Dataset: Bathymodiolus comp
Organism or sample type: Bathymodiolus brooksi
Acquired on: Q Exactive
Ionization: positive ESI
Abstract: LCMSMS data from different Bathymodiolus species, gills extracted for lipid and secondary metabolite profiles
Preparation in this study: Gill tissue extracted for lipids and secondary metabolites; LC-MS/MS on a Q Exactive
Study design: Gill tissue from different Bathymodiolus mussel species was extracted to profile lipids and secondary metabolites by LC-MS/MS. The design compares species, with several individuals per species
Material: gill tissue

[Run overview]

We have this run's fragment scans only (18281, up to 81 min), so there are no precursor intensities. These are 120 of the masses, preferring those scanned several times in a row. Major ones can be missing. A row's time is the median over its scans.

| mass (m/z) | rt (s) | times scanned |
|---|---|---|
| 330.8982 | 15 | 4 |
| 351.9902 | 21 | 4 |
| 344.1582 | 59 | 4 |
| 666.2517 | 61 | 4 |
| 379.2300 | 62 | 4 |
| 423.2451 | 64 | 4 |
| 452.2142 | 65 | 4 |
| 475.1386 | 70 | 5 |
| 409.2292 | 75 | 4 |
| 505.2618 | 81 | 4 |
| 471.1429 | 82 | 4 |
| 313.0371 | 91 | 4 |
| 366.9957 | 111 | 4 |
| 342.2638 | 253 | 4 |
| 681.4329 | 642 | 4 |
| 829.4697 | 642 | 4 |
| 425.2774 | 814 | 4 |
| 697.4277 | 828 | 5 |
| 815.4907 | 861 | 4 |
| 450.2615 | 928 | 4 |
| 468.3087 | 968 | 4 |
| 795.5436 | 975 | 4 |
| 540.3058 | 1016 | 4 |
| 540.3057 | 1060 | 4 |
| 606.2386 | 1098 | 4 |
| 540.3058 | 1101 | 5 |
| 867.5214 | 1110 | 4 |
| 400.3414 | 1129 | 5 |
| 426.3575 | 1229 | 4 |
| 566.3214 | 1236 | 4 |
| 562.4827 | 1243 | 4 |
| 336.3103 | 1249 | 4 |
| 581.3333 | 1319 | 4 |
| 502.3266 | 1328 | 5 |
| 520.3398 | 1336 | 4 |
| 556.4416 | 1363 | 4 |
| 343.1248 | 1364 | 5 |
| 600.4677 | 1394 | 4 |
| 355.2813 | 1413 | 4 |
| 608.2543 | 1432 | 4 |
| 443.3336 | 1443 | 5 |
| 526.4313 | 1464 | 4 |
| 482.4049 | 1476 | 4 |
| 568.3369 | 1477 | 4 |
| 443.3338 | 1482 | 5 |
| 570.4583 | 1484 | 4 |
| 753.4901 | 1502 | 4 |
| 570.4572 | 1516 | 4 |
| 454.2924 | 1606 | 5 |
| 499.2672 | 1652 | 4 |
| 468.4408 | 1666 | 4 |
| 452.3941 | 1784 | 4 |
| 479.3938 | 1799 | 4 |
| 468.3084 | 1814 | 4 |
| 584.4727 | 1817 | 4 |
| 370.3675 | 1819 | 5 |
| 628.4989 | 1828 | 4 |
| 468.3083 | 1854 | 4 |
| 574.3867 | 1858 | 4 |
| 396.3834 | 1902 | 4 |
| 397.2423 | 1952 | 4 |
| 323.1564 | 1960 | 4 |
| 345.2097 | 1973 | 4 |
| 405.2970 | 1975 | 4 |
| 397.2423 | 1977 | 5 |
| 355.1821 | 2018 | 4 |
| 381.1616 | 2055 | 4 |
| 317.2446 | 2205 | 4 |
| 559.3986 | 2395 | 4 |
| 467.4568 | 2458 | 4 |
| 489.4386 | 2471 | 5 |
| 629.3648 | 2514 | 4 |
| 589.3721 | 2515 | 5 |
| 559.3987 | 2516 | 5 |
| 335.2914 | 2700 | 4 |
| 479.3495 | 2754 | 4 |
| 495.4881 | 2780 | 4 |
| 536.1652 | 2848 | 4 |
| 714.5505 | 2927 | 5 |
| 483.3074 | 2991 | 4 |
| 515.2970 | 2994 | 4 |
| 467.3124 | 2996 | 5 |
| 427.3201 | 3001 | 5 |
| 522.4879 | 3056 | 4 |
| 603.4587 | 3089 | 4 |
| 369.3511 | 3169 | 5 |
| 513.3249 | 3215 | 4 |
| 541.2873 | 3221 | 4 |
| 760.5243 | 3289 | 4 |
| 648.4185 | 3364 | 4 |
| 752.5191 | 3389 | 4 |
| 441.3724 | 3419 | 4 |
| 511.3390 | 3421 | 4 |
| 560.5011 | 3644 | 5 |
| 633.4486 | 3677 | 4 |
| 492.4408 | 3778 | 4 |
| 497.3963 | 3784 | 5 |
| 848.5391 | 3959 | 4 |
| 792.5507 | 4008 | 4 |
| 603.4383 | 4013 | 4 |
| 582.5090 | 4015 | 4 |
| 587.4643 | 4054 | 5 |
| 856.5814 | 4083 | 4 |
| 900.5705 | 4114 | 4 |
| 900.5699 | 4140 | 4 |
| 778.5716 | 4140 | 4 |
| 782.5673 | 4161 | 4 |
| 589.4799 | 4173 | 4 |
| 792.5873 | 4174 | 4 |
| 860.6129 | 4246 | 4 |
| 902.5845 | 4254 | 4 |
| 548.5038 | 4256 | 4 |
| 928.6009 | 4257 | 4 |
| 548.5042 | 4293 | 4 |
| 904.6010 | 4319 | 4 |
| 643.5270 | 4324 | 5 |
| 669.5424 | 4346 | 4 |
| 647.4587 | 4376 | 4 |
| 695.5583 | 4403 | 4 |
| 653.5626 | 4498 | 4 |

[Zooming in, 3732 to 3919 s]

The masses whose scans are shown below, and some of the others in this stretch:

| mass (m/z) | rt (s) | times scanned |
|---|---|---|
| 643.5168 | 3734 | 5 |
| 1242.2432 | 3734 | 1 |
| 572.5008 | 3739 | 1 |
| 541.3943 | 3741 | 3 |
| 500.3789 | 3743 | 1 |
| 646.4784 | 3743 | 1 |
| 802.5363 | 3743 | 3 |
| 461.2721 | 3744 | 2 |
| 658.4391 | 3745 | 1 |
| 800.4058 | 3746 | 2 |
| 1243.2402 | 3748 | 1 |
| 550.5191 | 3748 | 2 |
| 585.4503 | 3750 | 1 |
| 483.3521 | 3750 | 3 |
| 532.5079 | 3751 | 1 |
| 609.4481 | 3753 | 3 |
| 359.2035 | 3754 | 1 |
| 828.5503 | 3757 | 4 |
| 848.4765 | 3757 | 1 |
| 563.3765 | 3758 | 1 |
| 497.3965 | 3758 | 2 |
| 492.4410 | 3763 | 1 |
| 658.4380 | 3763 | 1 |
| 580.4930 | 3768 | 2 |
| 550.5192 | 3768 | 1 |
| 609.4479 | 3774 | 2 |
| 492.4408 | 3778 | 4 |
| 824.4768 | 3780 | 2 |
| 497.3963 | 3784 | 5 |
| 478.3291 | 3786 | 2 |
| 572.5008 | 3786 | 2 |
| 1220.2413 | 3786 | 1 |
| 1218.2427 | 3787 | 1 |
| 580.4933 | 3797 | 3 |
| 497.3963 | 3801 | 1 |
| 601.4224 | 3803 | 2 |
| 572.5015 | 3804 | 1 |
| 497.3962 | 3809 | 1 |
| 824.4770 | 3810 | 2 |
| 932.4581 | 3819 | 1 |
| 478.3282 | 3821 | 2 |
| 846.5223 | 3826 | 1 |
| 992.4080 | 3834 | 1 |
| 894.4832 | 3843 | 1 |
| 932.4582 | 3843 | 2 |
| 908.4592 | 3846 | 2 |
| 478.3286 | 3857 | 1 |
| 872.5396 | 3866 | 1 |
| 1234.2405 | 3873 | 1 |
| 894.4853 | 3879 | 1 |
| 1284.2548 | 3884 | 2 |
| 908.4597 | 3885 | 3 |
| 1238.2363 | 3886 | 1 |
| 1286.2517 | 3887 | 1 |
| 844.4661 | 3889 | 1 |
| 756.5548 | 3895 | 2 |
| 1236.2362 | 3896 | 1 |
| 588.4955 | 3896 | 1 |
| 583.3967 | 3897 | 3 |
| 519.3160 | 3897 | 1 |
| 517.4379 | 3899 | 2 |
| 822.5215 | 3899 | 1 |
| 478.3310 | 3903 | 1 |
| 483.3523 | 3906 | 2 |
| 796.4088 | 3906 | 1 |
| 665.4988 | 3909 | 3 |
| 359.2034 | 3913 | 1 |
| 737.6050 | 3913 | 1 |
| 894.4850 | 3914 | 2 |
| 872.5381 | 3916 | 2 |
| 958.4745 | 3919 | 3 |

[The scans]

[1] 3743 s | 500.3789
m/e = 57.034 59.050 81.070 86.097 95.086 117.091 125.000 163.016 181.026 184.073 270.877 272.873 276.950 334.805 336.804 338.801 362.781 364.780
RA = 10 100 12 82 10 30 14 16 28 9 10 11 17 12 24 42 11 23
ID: Tentative composition C24H54NO9+. Confidence 0.79.
Assigned peaks: 117.091: C6H13O2+; 95.086: C7H11+; 81.070: C6H9+; 59.050: C3H7O+; 57.034: C3H5O+

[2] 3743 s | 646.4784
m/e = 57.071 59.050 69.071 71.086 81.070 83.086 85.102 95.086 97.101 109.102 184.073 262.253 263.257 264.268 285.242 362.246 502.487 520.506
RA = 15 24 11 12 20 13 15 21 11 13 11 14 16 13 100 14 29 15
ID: Tentatively the lipid PE O-30:2 (C35H68NO7P, [M+H]+). Confidence 0.71.
Assigned peaks: 362.246: C18H37NO4P+; 285.242: C17H33O3+; 262.253: C18H32N+; 184.073: C5H15NO4P+; 109.102: C8H13+; 97.101: C7H13+; 95.086: C7H11+; 85.102: C6H13+; 83.086: C6H11+; 81.070: C6H9+; 71.086: C5H11+; 69.071: C5H9+; 59.050: C3H7O+; 57.071: C4H9+

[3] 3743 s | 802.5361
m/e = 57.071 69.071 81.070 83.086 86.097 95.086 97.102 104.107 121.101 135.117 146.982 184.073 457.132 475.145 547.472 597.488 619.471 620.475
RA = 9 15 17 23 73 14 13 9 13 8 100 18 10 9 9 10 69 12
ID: Tentative composition C44H78NNaO8P+. Confidence 0.78. Class: Glycerophospholipids.
Assigned peaks: 146.982: C2H5NaO4P+; 135.117: C10H15+; 121.101: C9H13+; 104.107: C5H14NO+; 97.102: C7H13+; 95.086: C7H11+; 86.097: C5H12N+; 83.086: C6H11+; 81.070: C6H9+; 69.071: C5H9+; 57.071: C4H9+

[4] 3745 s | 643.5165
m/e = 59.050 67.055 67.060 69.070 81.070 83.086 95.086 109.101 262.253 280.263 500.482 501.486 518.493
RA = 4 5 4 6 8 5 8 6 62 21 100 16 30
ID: Tentatively CCCCCCCCCC=CCCC=CC(O)C(COP(=O)(O)CCN)NC(=O)CCCCCCCCCCCCCCC or a related isomer (C36H71N2O5P, [M+H]+). Confidence 0.52. Class: Sphingolipids.
Assigned peaks: 518.493: C34H64NO2+ loss of C2H8NO3P; 500.482: C34H62NO+; 262.253: C18H32N+; 109.101: C8H13+; 95.086: C7H11+; 83.086: C6H11+; 81.070: C6H9+; 69.070: C5H9+; 67.055: C5H7+; 59.050: C3H7O+
Ranked candidates for C36H71N2O5P [M+H]+: CCCCCCCCCC=CCCC=CC(O)C(COP(=O)(O)CCN)NC(=O)CCCCCCCCCCCCCCC, p=0.28; not listed, p=0.72

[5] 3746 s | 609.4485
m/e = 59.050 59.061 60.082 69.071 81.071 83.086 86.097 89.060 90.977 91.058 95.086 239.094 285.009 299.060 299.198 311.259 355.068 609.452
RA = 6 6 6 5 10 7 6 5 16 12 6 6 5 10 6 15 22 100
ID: Fragments with one fitting formula: 95.086 C7H11+, 89.060 C4H9O2+, 86.097 C5H12N+, 83.086 C6H11+, 81.071 C6H9+, 59.061 C2H7N2+.

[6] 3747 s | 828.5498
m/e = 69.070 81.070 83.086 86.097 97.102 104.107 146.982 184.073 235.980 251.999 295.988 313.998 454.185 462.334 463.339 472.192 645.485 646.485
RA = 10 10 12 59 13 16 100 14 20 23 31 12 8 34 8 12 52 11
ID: Likely the lipid PC 38:6 (C46H80NO8P, [M+Na]+). Confidence 0.79.
Assigned peaks: 645.485: C34H71NaO7P+ loss of C12H9NO; 462.334: C22H50NNaO5P+; 146.982: C2H5NaO4P+; 104.107: C5H14NO+; 97.102: C7H13+; 86.097: C5H12N+; 83.086: C6H11+; 81.070: C6H9+; 69.070: C5H9+

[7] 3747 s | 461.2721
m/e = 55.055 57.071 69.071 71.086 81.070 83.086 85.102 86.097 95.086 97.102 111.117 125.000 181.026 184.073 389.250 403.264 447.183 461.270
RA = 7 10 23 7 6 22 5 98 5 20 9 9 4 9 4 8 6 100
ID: Fragments with one fitting formula: 111.117 C8H15+, 97.102 C7H13+, 86.097 C5H12N+, 85.102 C6H13+, 83.086 C6H11+, 81.070 C6H9+, 71.086 C5H11+, 69.071 C5H9+.

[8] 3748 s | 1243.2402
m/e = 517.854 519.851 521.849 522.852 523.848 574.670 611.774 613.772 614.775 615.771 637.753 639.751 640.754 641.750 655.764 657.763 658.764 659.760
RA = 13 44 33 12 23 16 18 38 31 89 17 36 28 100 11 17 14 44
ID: Unknown.

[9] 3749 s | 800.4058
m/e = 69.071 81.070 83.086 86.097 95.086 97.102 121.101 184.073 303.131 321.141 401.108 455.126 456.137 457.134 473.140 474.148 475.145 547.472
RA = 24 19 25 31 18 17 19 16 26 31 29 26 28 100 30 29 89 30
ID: Fragments with one fitting formula: 121.101 C9H13+, 97.102 C7H13+, 95.086 C7H11+, 86.097 C5H12N+, 83.086 C6H11+, 81.070 C6H9+, 69.071 C5H9+.

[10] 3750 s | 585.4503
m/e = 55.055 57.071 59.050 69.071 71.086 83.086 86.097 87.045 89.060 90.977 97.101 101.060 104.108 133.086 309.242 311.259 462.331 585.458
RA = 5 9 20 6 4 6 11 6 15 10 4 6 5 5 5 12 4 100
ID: Fragments with one fitting formula: 133.086 C6H13O3+, 104.108 C5H14NO+, 101.060 C5H9O2+, 97.101 C7H13+, 89.060 C4H9O2+, 87.045 C4H7O2+, 86.097 C5H12N+, 83.086 C6H11+, 71.086 C5H11+, 69.071 C5H9+, 57.071 C4H9+.

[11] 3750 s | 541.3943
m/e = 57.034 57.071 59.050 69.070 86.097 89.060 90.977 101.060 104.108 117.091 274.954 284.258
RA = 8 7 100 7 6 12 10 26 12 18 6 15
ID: [M+H]+ of C27H56O10, probably PPG (9), CC(O)COC(C)COC(C)COC(C)COC(C)COC(C)COC(C)COC(C)COC(C)CO. Confidence 0.70. Class: Organooxygen compounds.
Assigned peaks: 117.091: C6H13O2+; 101.060: C5H9O2+; 89.060: C4H9O2+ (*COC(C)CO); 69.070: C5H9+; 59.050: C3H7O+; 57.071: C4H9+; 57.034: C3H5O+
Ranked candidates for C27H56O10 [M+H]+: PPG (9), CC(O)COC(C)COC(C)COC(C)COC(C)COC(C)COC(C)COC(C)COC(C)CO, p=0.70; not listed, p=0.30

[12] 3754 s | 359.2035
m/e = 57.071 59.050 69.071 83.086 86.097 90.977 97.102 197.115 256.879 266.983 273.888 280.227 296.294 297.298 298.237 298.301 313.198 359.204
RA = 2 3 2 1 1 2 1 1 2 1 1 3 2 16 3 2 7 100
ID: Tentative composition C16H32NaO7+. The call may need more than this one scan.

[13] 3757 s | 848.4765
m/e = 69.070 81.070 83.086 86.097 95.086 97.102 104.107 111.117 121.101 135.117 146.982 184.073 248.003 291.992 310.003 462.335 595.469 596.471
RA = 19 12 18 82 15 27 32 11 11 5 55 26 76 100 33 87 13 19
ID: Fragments with one fitting formula: 135.117 C10H15+, 121.101 C9H13+, 111.117 C8H15+, 104.107 C5H14NO+, 97.102 C7H13+, 95.086 C7H11+, 86.097 C5H12N+, 83.086 C6H11+, 81.070 C6H9+, 69.070 C5H9+.

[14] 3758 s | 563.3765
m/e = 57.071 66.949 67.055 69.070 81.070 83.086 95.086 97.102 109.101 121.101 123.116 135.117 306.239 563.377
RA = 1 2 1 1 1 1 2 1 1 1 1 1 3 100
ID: Tentative composition C27H56NaO10+. Another ion of the same compound would help confirm this. Confidence 0.87.
Assigned peaks: 563.377: C27H56NaO10+ (precursor); 135.117: C10H15+; 123.116: C9H15+; 121.101: C9H13+; 109.101: C8H13+; 97.102: C7H13+; 95.086: C7H11+; 83.086: C6H11+; 81.070: C6H9+; 69.070: C5H9+; 67.055: C5H7+; 57.071: C4H9+

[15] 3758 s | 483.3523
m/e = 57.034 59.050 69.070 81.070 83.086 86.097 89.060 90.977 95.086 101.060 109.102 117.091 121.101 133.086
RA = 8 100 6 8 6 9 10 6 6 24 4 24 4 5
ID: [M+H]+ of C24H50O9; probably PPG (8), CC(O)COC(C)COC(C)COC(C)COC(C)COC(C)COC(C)COC(C)CO or a near isomer. Confidence 0.85. Class: Organooxygen compounds.
Assigned peaks: 133.086: C6H13O3+; 121.101: C9H13+; 117.091: C6H13O2+; 109.102: C8H13+; 101.060: C5H9O2+; 95.086: C7H11+; 89.060: C4H9O2+; 83.086: C6H11+; 81.070: C6H9+; 69.070: C5H9+; 59.050: C3H7O+; 57.034: C3H5O+
Ranked candidates for C24H50O9 [M+H]+: PPG (8), CC(O)COC(C)COC(C)COC(C)COC(C)COC(C)COC(C)COC(C)CO, p=0.13; CC(O)COC(C)COC(C)COC(C)COCC(C)OCC(C)OCC(C)OCC(C)O, p=0.08; not listed, p=0.79

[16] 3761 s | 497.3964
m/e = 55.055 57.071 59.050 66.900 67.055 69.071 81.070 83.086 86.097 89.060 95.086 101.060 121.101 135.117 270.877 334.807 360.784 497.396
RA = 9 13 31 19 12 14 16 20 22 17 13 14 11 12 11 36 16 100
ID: Fragments with one fitting formula: 121.101 C9H13+, 101.060 C5H9O2+, 95.086 C7H11+, 89.060 C4H9O2+, 86.097 C5H12N+, 83.086 C6H11+, 81.070 C6H9+, 69.071 C5H9+, 67.055 C5H7+, 55.055 C4H7+.

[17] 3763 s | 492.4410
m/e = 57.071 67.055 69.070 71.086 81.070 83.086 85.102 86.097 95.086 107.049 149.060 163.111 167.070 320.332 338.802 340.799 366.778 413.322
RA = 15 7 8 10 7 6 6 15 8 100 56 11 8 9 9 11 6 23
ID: Tentatively octadecyl 3-(3-tert-butyl-4-hydroxyphenyl)propanoate, CCCCCCCCCCCCCCCCCCOC(=O)CCc1ccc(O)c(C(C)(C)C)c1 or a related isomer (C31H54O3, [M+NH4]+). Confidence 0.51. Class: Fatty Acyls.
Assigned peaks: 320.332: C22H42N+ loss of C9H16O3; 167.070: C9H11O3+; 163.111: C11H15O+; 149.060: C9H9O2+; 107.049: C7H7O+; 95.086: C7H11+; 85.102: C6H13+; 83.086: C6H11+; 81.070: C6H9+; 71.086: C5H11+; 69.070: C5H9+; 67.055: C5H7+; 57.071: C4H9+
Ranked candidates for C31H54O3 [M+NH4]+: octadecyl 3-(3-tert-butyl-4-hydroxyphenyl)propanoate, CCCCCCCCCCCCCCCCCCOC(=O)CCc1ccc(O)c(C(C)(C)C)c1, p=0.28; tetradecyl 3-(3,5-ditert-butyl-4-hydroxyphenyl)propanoate, CCCCCCCCCCCCCCOC(=O)CCc1cc(C(C)(C)C)c(O)c(C(C)(C)C)c1, p=0.03; not listed, p=0.69

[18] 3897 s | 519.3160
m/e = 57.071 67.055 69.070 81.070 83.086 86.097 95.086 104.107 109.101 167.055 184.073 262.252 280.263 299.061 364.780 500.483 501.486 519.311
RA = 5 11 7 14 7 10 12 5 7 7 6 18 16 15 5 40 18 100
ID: Fragments with one fitting formula: 109.101 C8H13+, 104.107 C5H14NO+, 95.086 C7H11+, 86.097 C5H12N+, 83.086 C6H11+, 81.070 C6H9+, 69.070 C5H9+, 67.055 C5H7+.

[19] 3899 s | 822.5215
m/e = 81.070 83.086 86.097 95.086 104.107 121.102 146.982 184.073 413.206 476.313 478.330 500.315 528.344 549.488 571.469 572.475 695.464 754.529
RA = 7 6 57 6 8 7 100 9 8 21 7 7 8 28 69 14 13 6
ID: Fragments with one fitting formula: 121.102 C9H13+, 104.107 C5H14NO+, 95.086 C7H11+, 86.097 C5H12N+, 83.086 C6H11+, 81.070 C6H9+.

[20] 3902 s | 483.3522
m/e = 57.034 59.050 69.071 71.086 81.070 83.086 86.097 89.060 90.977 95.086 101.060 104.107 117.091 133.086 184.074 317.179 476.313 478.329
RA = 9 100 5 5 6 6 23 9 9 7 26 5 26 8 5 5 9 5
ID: Fragments with one fitting formula: 117.091 C6H13O2+, 104.107 C5H14NO+, 101.060 C5H9O2+, 95.086 C7H11+, 89.060 C4H9O2+, 86.097 C5H12N+, 83.086 C6H11+, 81.070 C6H9+, 71.086 C5H11+, 69.071 C5H9+.

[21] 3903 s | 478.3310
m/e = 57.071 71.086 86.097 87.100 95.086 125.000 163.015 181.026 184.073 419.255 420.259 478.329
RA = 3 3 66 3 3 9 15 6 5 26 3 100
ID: Tentatively the lipid LPC 16:0 (C24H50NO7P, [M+H-H2O]+). Confidence 0.57.
Assigned peaks: 478.329: C24H49NO6P+ (precursor); 184.073: C5H15NO4P+; 181.026: C5H10O5P+; 163.015: C5H8O4P+; 125.000: C2H6O4P+; 95.086: C7H11+; 86.097: C5H12N+; 71.086: C5H11+; 57.071: C4H9+

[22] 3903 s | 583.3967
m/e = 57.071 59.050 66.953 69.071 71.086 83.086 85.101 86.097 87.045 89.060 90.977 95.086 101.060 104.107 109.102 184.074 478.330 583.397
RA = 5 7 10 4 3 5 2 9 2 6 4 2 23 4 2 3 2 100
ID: Fragments with one fitting formula: 104.107 C5H14NO+, 101.060 C5H9O2+, 95.086 C7H11+, 89.060 C4H9O2+, 87.045 C4H7O2+, 86.097 C5H12N+, 85.101 C6H13+, 83.086 C6H11+, 71.086 C5H11+, 69.071 C5H9+, 59.050 C3H7O+.

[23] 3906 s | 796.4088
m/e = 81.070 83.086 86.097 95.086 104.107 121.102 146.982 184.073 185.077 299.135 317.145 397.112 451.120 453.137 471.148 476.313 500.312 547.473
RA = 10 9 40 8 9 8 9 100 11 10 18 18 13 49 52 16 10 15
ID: Fragments with one fitting formula: 121.102 C9H13+, 104.107 C5H14NO+, 95.086 C7H11+, 86.097 C5H12N+, 83.086 C6H11+, 81.070 C6H9+.

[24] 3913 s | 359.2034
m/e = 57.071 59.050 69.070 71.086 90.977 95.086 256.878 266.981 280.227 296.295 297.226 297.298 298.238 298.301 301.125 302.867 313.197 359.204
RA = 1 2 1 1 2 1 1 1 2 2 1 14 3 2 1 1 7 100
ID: Fragments with one fitting formula: 95.086 C7H11+, 69.070 C5H9+, 59.050 C3H7O+.

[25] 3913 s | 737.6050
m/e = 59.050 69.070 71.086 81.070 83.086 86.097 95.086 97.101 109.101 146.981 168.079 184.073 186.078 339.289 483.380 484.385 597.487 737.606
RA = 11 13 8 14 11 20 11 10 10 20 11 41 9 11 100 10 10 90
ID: Fragments with one fitting formula: 109.101 C8H13+, 97.101 C7H13+, 95.086 C7H11+, 86.097 C5H12N+, 83.086 C6H11+, 81.070 C6H9+, 71.086 C5H11+, 69.070 C5H9+.

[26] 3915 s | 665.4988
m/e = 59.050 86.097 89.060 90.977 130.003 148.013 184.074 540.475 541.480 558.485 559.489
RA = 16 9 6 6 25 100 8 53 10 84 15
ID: C36H71N2NaO5P+; most likely C36H71N2O5P as [M+Na]+. No structure assigned. Another ion of the same compound would help confirm this. Confidence 0.82.
Assigned peaks: 540.475: C34H63NNaO2+ loss of C2H8NO3P; 148.013: C2H8NNaO3P+; 86.097: C5H12N+; 59.050: C3H7O+

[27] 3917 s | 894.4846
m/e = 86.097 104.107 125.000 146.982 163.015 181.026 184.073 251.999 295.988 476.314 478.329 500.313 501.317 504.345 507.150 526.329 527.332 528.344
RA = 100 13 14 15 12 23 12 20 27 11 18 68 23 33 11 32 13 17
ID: Fragments with one fitting formula: 104.107 C5H14NO+, 86.097 C5H12N+.

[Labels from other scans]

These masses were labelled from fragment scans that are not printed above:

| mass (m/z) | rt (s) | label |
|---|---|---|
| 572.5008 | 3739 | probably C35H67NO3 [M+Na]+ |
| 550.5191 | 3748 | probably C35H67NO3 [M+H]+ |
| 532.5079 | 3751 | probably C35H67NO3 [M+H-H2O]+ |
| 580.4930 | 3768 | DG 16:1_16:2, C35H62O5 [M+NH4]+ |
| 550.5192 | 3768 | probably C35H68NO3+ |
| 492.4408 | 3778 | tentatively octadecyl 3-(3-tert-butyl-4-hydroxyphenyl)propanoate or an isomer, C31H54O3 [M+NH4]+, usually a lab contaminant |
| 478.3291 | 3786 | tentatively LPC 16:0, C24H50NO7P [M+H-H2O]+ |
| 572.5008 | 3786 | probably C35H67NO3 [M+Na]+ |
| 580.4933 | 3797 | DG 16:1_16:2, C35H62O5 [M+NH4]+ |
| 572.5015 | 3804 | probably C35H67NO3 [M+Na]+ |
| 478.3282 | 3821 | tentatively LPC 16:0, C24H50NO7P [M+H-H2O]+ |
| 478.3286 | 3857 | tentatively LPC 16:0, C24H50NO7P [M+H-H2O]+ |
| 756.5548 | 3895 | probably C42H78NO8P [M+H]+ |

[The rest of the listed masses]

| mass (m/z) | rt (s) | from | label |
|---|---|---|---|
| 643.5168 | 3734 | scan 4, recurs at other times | tentatively CCCCCCCCCC=CCCC=CC(O)C(COP(=O)(O)CCN)NC(=O)CCCCCCCCCCCCCCC or an isomer, C36H71N2O5P [M+H]+ (perhaps background, or a peak's tail) |
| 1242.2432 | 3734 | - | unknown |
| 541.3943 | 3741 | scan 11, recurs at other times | likely PPG (9), C27H56O10 [M+H]+, usually a lab contaminant (perhaps background, or a peak's tail) |
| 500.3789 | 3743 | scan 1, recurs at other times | tentatively C24H54NO9+ (perhaps background, or a peak's tail) |
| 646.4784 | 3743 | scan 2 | tentatively PE O-30:2, C35H68NO7P [M+H]+ |
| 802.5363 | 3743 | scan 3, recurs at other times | tentatively C44H78NNaO8P+ (perhaps background, or a peak's tail) |
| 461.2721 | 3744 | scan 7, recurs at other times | unknown (perhaps background, or a peak's tail) |
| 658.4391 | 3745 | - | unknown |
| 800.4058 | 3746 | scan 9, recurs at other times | unknown (perhaps background, or a peak's tail) |
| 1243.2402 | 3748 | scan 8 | unknown |
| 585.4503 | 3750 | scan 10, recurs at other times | unknown (perhaps background, or a peak's tail) |
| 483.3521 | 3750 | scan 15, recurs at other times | likely PPG (8) or an isomer, C24H50O9 [M+H]+, usually a lab contaminant (perhaps background, or a peak's tail) |
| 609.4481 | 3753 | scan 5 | unknown |
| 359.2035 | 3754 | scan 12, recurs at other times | tentatively C16H32NaO7+ (perhaps background, or a peak's tail) |
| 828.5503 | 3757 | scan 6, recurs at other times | likely PC 38:6, C46H80NO8P [M+Na]+ (perhaps background, or a peak's tail) |
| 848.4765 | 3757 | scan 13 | unknown |
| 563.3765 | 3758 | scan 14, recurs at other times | tentatively C27H56NaO10+ (perhaps background, or a peak's tail) |
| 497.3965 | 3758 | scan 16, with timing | probably [M+Na]+ of the molecule that gives 492.4410 (C31H54O3), usually a lab contaminant |
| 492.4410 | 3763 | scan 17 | tentatively octadecyl 3-(3-tert-butyl-4-hydroxyphenyl)propanoate or an isomer, C31H54O3 [M+NH4]+, usually a lab contaminant |
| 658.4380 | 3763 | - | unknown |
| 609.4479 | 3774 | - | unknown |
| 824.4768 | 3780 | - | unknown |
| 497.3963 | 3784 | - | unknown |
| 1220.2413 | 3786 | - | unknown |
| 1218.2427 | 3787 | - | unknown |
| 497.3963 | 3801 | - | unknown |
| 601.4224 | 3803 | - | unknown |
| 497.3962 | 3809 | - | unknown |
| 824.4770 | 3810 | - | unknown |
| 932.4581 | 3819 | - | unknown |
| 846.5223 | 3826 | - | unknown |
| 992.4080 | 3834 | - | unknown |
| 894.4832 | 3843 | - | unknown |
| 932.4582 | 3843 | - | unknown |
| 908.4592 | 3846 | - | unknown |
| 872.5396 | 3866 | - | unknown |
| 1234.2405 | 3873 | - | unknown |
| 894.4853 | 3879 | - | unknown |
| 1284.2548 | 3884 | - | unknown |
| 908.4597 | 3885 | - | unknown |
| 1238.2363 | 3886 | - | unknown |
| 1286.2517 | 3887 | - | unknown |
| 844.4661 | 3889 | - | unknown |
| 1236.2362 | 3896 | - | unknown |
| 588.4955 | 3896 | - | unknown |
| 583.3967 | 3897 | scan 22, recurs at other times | unknown (perhaps background, or a peak's tail) |
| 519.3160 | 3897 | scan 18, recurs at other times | unknown (perhaps background, or a peak's tail) |
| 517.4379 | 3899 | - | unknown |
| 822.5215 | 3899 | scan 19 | unknown |
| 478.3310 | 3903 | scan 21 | tentatively LPC 16:0, C24H50NO7P [M+H-H2O]+ |
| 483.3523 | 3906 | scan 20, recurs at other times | unknown (perhaps background, or a peak's tail) |
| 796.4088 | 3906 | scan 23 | unknown |
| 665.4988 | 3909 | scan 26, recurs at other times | probably C36H71N2O5P [M+Na]+ (perhaps background, or a peak's tail) |
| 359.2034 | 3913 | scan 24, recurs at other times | unknown (perhaps background, or a peak's tail) |
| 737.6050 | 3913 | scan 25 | unknown |
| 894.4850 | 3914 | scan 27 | unknown |
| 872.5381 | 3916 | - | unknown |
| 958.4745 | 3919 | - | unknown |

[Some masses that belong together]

- At 3763 s, 2 masses probably come from one molecule, tentatively octadecyl 3-(3-tert-butyl-4-hydroxyphenyl)propanoate or an isomer (C31H54O3), usually a lab contaminant: 492.4410 [M+NH4]+ and 497.3965 [M+Na]+.